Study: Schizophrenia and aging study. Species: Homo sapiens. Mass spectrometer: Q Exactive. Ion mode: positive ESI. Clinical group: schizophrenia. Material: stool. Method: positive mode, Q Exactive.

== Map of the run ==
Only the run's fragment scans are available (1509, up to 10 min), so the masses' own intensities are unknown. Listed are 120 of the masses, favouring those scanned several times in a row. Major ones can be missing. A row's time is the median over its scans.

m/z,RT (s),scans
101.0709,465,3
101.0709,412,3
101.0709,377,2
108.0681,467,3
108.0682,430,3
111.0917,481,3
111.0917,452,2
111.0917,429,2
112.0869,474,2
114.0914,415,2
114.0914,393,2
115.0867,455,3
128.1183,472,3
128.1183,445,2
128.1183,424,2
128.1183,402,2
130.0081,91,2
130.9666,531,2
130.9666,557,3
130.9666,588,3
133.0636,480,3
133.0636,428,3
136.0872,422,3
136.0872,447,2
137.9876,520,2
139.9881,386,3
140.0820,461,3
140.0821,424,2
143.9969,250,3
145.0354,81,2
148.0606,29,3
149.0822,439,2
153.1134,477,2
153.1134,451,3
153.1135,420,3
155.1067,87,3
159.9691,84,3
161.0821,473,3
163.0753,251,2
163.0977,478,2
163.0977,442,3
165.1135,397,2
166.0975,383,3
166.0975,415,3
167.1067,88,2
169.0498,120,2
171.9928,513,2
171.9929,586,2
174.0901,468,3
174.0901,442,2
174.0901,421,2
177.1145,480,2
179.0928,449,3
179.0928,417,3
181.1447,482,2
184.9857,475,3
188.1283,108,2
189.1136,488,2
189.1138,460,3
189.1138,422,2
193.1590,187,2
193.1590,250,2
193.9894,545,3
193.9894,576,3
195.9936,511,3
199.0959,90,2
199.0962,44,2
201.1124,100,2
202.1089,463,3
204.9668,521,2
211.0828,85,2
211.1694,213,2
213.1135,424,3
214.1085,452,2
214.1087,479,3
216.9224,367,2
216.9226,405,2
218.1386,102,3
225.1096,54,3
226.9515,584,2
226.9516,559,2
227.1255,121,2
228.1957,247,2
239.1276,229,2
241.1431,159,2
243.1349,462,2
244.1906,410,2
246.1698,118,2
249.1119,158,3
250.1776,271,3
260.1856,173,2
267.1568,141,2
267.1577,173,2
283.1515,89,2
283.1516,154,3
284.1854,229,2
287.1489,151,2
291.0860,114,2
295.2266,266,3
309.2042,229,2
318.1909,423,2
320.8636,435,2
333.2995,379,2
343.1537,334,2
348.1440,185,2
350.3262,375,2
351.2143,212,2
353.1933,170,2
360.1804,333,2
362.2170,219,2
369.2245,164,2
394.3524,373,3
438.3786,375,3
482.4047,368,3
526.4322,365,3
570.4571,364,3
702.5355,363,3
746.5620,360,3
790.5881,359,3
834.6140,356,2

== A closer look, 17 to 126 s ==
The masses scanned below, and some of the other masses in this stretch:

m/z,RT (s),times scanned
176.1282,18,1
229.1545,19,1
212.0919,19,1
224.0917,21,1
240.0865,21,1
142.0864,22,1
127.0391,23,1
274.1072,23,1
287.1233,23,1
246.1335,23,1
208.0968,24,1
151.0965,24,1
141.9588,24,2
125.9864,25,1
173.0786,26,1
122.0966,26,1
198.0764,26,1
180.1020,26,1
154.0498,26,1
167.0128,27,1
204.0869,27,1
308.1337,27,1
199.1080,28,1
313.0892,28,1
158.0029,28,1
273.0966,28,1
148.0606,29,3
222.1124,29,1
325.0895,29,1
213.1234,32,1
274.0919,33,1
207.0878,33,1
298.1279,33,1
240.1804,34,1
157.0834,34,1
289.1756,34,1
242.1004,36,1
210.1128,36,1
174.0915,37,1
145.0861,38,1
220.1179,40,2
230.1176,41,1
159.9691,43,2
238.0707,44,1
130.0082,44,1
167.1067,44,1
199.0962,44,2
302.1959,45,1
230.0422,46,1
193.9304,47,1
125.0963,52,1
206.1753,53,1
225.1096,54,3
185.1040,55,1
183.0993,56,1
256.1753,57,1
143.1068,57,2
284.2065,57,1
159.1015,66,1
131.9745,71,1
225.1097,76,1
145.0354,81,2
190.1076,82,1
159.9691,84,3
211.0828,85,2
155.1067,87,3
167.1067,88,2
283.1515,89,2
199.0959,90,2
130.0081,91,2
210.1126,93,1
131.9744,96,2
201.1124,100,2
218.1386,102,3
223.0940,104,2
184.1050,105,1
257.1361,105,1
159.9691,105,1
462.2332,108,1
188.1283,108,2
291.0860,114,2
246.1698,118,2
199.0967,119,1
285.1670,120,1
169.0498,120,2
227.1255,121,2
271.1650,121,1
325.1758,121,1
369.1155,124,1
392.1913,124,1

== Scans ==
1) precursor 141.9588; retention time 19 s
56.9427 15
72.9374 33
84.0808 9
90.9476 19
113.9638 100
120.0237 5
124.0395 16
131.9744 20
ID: Reads as inorganic or metal-containing ion. Confidence 0.80.

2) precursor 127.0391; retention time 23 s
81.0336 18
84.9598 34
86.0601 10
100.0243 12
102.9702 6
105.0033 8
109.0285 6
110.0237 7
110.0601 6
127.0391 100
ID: Composition C6H7O3+; not identified further.

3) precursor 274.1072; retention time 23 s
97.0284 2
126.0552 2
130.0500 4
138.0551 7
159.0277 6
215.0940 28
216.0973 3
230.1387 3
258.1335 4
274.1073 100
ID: Ion C15H16NO4+, likely [M+H]+ of C15H15NO4; structure open. This scan alone may not settle the call. Confidence 0.74.
Fragment ions: 274.1073 precursor; 215.0940 C13H13NO2+•; 138.0551 C7H8NO2+; 130.0500 C5H8NO3+; 126.0552 C6H8NO2+; 97.0284 C5H5O2+

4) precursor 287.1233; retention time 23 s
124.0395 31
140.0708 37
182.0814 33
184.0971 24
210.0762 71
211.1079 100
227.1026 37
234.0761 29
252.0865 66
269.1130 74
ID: Composition C12H19N2O6+; not identified further. Confidence 0.98.
Fragment ions: 269.1130 C12H17N2O5+; 252.0865 C12H14NO5+; 234.0761 C12H12NO4+; 227.1026 C10H15N2O4+; 211.1079 C10H15N2O3+; 210.0762 C10H12NO4+; 184.0971 C9H14NO3+; 182.0814 C9H12NO3+; 140.0708 C7H10NO2+; 124.0395 C6H6NO2+

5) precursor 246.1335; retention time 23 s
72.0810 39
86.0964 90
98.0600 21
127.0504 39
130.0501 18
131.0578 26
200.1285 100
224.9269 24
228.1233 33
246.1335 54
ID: Ion C11H20NO5+, likely [M+H]+ of C11H19NO5; structure open. Confidence 0.78.
Fragment ions: 246.1335 precursor; 228.1233 C11H18NO4+; 200.1285 C10H18NO3+; 130.0501 C5H8NO3+; 98.0600 C5H8NO+; 86.0964 C5H12N+; 72.0810 C4H10N+

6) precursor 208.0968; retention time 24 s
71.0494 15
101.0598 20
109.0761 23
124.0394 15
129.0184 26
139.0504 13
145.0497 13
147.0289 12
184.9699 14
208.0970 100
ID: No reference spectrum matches. No formula scored well. Fragments with one fitting formula: 139.0504 C6H7N2O2+, 124.0394 C6H6NO2+, 101.0598 C5H9O2+, 71.0494 C4H7O+.

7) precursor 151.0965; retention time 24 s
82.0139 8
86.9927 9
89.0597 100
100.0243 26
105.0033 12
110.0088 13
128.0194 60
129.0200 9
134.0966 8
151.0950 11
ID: [M+H]+ of C6H14O4; a weak lead is Triethylene glycol, OCCOCCOCCO or something close to it.

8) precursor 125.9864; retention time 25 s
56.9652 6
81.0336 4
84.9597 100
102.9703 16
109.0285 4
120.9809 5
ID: Likely calcium adduct ion: CaC3H4NO2+. Confidence 0.65.

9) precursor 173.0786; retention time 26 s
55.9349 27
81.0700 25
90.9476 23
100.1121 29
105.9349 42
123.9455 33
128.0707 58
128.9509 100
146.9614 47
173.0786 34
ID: Elutes with scan 7, and together they fit one molecule, C6H14O4, as [M+H]+ there and [M+Na]+ here. Going by this scan only: Reads as inorganic or metal-containing ion. This scan alone may not settle the call. Confidence 0.78.

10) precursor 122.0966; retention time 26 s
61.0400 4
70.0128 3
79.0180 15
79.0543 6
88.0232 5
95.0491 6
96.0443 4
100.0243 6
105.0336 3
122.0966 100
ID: Composition C8H12N+; not identified further. This scan alone may not settle the call.

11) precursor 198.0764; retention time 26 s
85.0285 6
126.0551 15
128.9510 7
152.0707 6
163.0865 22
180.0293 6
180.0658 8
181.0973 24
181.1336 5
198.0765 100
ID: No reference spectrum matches. No formula scored well. Mass differences fit H2O to 180.0658, CH2O2 to 152.0707. Fragments with one fitting formula: 152.0707 C8H10NO2+, 126.0551 C6H8NO2+, 85.0285 C4H5O2+.

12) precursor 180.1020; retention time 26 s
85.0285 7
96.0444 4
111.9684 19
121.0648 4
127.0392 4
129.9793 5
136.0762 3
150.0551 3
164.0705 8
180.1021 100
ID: Composition C10H14NO2+; not identified further.

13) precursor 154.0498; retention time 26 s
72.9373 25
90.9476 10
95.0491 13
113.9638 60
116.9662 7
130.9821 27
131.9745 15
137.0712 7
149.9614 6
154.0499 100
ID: Tentative composition C7H8NO3+. Much of the strong signal is not assigned to this ion.

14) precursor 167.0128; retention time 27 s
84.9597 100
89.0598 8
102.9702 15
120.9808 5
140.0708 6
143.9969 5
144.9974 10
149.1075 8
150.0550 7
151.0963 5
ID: Reads as inorganic or metal-containing ion. Confidence 0.80.

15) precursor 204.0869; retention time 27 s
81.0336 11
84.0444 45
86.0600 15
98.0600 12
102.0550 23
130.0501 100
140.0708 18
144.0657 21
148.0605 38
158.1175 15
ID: [M+H]+ of C8H13NO5; a weak lead is 2-(propanoylamino)pentanedioic acid, CCC(=O)NC(CCC(=O)O)C(=O)O or something close to it. Confidence 0.58.
Possible structures for C8H13NO5 [M+H]+ (probability): 0.41 2-(propanoylamino)pentanedioic acid, CCC(=O)NC(CCC(=O)O)C(=O)O; 0.59 something else
Fragment ions: 148.0605 C5H10NO4+; 144.0657 C6H10NO3+; 140.0708 C7H10NO2+; 130.0501 C5H8NO3+; 102.0550 C4H8NO2+; 98.0600 C5H8NO+; 86.0600 C4H8NO+; 84.0444 C4H6NO+; 81.0336 C5H5O+

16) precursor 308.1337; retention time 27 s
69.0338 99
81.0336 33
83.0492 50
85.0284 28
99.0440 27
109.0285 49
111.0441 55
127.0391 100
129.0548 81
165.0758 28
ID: Ion C12H22NO8+, likely [M+NH4]+ of C12H18O8; structure open. Confidence 0.99.
Fragment ions: 165.0758 C6H13O5+; 129.0548 C6H9O3+; 127.0391 C6H7O3+; 111.0441 C6H7O2+; 109.0285 C6H5O2+; 99.0440 C5H7O2+; 85.0284 C4H5O2+; 83.0492 C5H7O+; 81.0336 C5H5O+; 69.0338 C4H5O+

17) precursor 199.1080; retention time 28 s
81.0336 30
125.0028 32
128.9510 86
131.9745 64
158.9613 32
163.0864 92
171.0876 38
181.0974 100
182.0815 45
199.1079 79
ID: Tentative composition C9H15N2O3+.

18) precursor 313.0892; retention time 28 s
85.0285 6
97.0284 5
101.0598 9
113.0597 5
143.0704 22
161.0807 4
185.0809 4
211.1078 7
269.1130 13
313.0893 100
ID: Comes out with scan 16, and together they fit one molecule, C12H18O8, as [M+NH4]+ there and [M+Na]+ here. Going by this scan only: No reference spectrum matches. No formula scored well. Fragments with one fitting formula: 161.0807 C7H13O4+, 143.0704 C7H11O3+, 113.0597 C6H9O2+, 101.0598 C5H9O2+, 97.0284 C5H5O2+, 85.0285 C4H5O2+.

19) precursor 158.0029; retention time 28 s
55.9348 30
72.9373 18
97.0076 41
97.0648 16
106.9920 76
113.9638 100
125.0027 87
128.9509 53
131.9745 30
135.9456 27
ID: Likely iron adduct ion: FeC5H10O2+. Confidence 0.97.

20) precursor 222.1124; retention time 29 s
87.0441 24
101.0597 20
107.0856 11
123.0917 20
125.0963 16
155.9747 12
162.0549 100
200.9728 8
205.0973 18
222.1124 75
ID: Composition C12H16NO3+; not identified further. Confidence 1.00.
Fragment ions: 222.1124 precursor; 162.0549 C9H8NO2+; 125.0963 C8H13O+; 107.0856 C8H11+; 101.0597 C5H9O2+; 87.0441 C4H7O2+

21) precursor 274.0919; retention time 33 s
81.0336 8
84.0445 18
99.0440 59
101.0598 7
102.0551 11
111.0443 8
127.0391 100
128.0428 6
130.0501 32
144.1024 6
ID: Ion C11H16NO7+, likely [M+H]+ of C11H15NO7; structure open. Confidence 0.97.
Fragment ions: 144.1024 C7H14NO2+; 130.0501 C5H8NO3+; 127.0391 C6H7O3+; 111.0443 C6H7O2+; 102.0551 C4H8NO2+; 101.0598 C5H9O2+; 99.0440 C5H7O2+; 84.0445 C4H6NO+; 81.0336 C5H5O+

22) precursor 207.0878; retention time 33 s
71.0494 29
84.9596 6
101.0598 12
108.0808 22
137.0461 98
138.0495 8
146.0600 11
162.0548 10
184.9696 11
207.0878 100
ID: Ion C9H11N4O2+, likely [M+H]+ of C9H10N4O2; structure open. Confidence 0.91.
Fragment ions: 207.0878 precursor; 137.0461 C5H5N4O+; 108.0808 C7H10N+; 101.0598 C5H9O2+; 71.0494 C4H7O+

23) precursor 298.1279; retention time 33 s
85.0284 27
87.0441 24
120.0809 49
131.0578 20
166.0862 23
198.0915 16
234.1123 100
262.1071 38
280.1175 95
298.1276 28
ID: Ion C14H20NO6+, likely [M+H]+ of C14H19NO6; structure open. Confidence 0.92.
Possible structures for C14H19NO6 [M+H]+ (probability): 0.24 O=C(O)C(Cc1ccccc1)NCC1(O)OCC(O)C1O; 0.19 O=C(O)C(Cc1ccccc1)NCC(=O)C(O)C(O)CO; 0.57 something else
Fragment ions: 298.1276 precursor; 280.1175 C14H18NO5+; 262.1071 C14H16NO4+; 234.1123 C13H16NO3+; 198.0915 C13H12NO+; 166.0862 C9H12NO2+; 120.0809 C8H10N+; 87.0441 C4H7O2+; 85.0284 C4H5O2+

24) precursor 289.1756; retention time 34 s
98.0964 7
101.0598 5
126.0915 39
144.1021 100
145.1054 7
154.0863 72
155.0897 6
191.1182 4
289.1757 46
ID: Ion C13H25N2O5+, likely [M+H]+ of C13H24N2O5; structure open. Confidence 0.94. Likely class: Carboxylic acids and derivatives.
Fragment ions: 289.1757 precursor; 191.1182 C11H15N2O+; 154.0863 C8H12NO2+; 144.1021 C7H14NO2+; 126.0915 C7H12NO+; 101.0598 C5H9O2+; 98.0964 C6H12N+

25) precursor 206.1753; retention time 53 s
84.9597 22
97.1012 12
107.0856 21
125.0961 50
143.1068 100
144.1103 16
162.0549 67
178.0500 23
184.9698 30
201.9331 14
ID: Ion C10H24NO3+, likely [M+NH4]+ of C10H20O3; structure open. Confidence 0.92.
Fragment ions: 143.1068 C8H15O2+; 125.0961 C8H13O+; 107.0856 C8H11+; 97.1012 C7H13+

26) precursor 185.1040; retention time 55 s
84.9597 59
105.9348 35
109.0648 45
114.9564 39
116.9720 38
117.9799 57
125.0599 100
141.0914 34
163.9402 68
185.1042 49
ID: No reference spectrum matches. No formula scored well. Fragments with one fitting formula: 141.0914 C8H13O2+, 125.0599 C7H9O2+, 109.0648 C7H9O+.

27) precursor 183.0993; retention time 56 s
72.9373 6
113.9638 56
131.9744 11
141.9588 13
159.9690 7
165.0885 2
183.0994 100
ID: Reads as inorganic or metal-containing ion. Confidence 0.80.

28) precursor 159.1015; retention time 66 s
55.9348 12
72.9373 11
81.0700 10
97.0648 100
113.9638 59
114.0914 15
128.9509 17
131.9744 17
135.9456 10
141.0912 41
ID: Ion C8H15O3+, likely [M+H]+ of C8H14O3; structure open. Confidence 0.95.
Fragment ions: 141.0912 C8H13O2+; 97.0648 C6H9O+; 81.0700 C6H9+

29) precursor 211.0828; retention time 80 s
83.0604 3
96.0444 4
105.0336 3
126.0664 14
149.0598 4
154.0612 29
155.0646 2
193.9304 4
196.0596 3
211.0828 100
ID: Ion C8H11N4O3+, likely [M+H]+ of C8H10N4O3; structure open. Confidence 0.97.
Possible structures for C8H10N4O3 [M+H]+ (probability): 0.41 1,3,7-trimethyluric acid, Cn1c(=O)c2c(nc(O)n2C)n(C)c1=O; 0.12 1,7,9-trimethyl-3H-purine-2,6,8-trione, Cn1c(=O)[nH]c2c(c1=O)n(C)c(=O)n2C; 0.10 1,3,9-trimethyluric acid, Cn1c(=O)c2[nH]c(=O)n(C)c2n(C)c1=O; 0.37 something else
Fragment ions: 211.0828 precursor; 154.0612 C6H8N3O2+; 126.0664 C5H8N3O+; 96.0444 C5H6NO+; 83.0604 C4H7N2+

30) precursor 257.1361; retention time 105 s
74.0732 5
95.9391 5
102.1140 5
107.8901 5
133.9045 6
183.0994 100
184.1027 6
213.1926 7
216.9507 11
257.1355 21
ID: Tentative composition C11H22NaO5+. Confidence 0.83.
Fragment ions: 257.1355 precursor; 183.0994 C8H16NaO3+

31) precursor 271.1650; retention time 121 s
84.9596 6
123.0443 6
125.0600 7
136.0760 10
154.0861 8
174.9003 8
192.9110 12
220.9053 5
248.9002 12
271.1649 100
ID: Tentative composition C13H23N2O4+. This scan alone may not settle the call.

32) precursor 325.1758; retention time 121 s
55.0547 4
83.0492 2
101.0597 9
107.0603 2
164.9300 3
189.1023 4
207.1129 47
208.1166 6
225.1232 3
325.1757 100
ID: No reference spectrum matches. Ranked ion formulas (unconfirmed): C16H25N2O5+, score 0.75. Top candidate: [M+H]+ of C16H24N2O5. If C16H25N2O5+: fragment formulas: 225.1232 C11H17N2O3+, 207.1129 C11H15N2O2+, 189.1023 C11H13N2O+, 107.0603 C6H7N2+, 101.0597 C5H9O2+, 83.0492 C5H7O+, 55.0547 C4H7+.

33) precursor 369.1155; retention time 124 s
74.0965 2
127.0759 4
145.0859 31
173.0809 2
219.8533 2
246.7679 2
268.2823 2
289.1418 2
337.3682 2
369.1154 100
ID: Tentative composition C15H22NaO9+. This scan alone may not settle the call. Confidence 0.73.
Fragment ions: 369.1154 precursor; 173.0809 C8H13O4+; 145.0859 C7H13O3+; 127.0759 C7H11O2+

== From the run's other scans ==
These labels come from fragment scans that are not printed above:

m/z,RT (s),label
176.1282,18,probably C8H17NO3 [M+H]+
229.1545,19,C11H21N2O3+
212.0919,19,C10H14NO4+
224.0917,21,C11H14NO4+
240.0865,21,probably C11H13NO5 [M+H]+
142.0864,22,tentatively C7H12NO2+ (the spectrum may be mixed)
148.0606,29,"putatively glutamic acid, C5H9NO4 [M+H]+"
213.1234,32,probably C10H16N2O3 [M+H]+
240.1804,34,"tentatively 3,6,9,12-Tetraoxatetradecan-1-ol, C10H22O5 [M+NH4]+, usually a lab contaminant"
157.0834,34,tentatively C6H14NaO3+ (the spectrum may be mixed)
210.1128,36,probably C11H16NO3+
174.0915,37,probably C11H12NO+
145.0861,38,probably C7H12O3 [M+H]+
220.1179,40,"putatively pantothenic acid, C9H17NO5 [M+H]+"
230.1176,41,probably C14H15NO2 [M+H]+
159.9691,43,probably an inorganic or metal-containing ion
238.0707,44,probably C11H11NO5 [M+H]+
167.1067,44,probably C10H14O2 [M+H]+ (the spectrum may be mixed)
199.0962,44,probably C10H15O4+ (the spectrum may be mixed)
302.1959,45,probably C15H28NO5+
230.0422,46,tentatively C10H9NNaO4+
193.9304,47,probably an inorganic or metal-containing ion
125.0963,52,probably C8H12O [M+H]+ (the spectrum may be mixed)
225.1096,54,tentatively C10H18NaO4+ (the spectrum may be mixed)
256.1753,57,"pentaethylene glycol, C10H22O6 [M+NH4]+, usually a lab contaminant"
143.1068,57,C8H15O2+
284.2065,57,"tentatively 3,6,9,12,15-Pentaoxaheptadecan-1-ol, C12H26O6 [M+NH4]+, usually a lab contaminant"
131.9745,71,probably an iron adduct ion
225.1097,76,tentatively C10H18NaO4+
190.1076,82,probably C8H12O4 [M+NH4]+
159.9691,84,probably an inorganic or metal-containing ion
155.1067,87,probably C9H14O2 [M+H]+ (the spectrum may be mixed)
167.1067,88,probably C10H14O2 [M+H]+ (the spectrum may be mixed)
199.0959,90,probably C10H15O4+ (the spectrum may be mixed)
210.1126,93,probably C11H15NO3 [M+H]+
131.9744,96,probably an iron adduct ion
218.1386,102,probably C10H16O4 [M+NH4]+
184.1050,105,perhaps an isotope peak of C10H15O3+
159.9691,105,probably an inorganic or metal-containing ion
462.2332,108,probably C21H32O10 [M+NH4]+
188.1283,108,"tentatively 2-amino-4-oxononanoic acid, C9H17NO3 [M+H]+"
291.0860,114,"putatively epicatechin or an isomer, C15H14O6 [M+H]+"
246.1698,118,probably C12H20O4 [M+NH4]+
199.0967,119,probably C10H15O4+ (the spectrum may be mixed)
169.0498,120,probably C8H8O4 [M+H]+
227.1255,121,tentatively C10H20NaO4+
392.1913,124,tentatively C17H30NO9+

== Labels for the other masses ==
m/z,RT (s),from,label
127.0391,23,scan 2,probably C6H7O3+
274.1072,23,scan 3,probably C15H15NO4 [M+H]+
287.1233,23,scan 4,C12H19N2O6+
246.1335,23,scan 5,probably C11H19NO5 [M+H]+
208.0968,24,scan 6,unlabelled
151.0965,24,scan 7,"tentatively Triethylene glycol or an isomer, C6H14O4 [M+H]+, usually a lab contaminant"
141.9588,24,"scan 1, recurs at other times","probably an inorganic or metal-containing ion (perhaps background, or a peak's tail)"
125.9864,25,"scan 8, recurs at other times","probably a calcium adduct ion (perhaps background, or a peak's tail)"
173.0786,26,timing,"probably [M+Na]+ of the molecule that gives 151.0965 (tentatively Triethylene glycol or an isomer), usually a lab contaminant"
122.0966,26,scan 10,probably C8H12N+
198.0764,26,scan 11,unlabelled
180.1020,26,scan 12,probably C10H14NO2+
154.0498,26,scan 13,tentatively C7H8NO3+ (the spectrum may be mixed)
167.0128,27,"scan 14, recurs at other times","probably an inorganic or metal-containing ion (perhaps background, or a peak's tail)"
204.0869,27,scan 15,"tentatively 2-(propanoylamino)pentanedioic acid or an isomer, C8H13NO5 [M+H]+"
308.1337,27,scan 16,probably C12H18O8 [M+NH4]+
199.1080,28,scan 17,tentatively C9H15N2O3+
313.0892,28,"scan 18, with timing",probably [M+Na]+ of the molecule that gives 308.1337 (C12H18O8)
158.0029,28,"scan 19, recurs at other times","probably an iron adduct ion (perhaps background, or a peak's tail)"
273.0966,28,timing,probably [M+H-H2O]+ of the molecule that gives 308.1337 (C12H18O8)
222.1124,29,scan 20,C12H16NO3+
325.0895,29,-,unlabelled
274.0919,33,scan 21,probably C11H15NO7 [M+H]+
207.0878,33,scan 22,probably C9H10N4O2 [M+H]+
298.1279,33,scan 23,probably C14H19NO6 [M+H]+
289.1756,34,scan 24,probably C13H24N2O5 [M+H]+
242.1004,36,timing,probably [M+Na]+ of the molecule that gives 220.1179 (putatively pantothenic acid)
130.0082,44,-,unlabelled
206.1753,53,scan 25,probably C10H20O3 [M+NH4]+
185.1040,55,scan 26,unlabelled
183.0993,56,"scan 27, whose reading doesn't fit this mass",unlabelled
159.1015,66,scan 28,probably C8H14O3 [M+H]+
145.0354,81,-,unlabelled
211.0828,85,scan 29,probably C8H10N4O3 [M+H]+
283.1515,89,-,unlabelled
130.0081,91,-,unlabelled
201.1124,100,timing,probably [M+H]+ of the molecule that gives 218.1386 (C10H16O4)
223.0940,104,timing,probably [M+Na]+ of the molecule that gives 218.1386 (C10H16O4)
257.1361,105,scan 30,tentatively C11H22NaO5+
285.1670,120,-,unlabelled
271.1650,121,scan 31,tentatively C13H23N2O4+
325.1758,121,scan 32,unlabelled
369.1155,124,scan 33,tentatively C15H22NaO9+

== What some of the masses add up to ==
- At 24 s, 2 masses probably come from one molecule, tentatively Triethylene glycol or an isomer (C6H14O4), usually a lab contaminant: 151.0965 [M+H]+ and 173.0786 [M+Na]+.
- At 27 s, 3 masses probably come from one molecule, C12H18O8: 308.1337 [M+NH4]+, 313.0892 [M+Na]+ and 273.0966 [M+H-H2O]+.
- At 40 s, 2 masses probably come from one molecule, putatively pantothenic acid (C9H17NO5): 220.1179 [M+H]+ and 242.1004 [M+Na]+.
- At 102 s, 3 masses probably come from one molecule, C10H16O4: 218.1386 [M+NH4]+, 201.1124 [M+H]+ and 223.0940 [M+Na]+.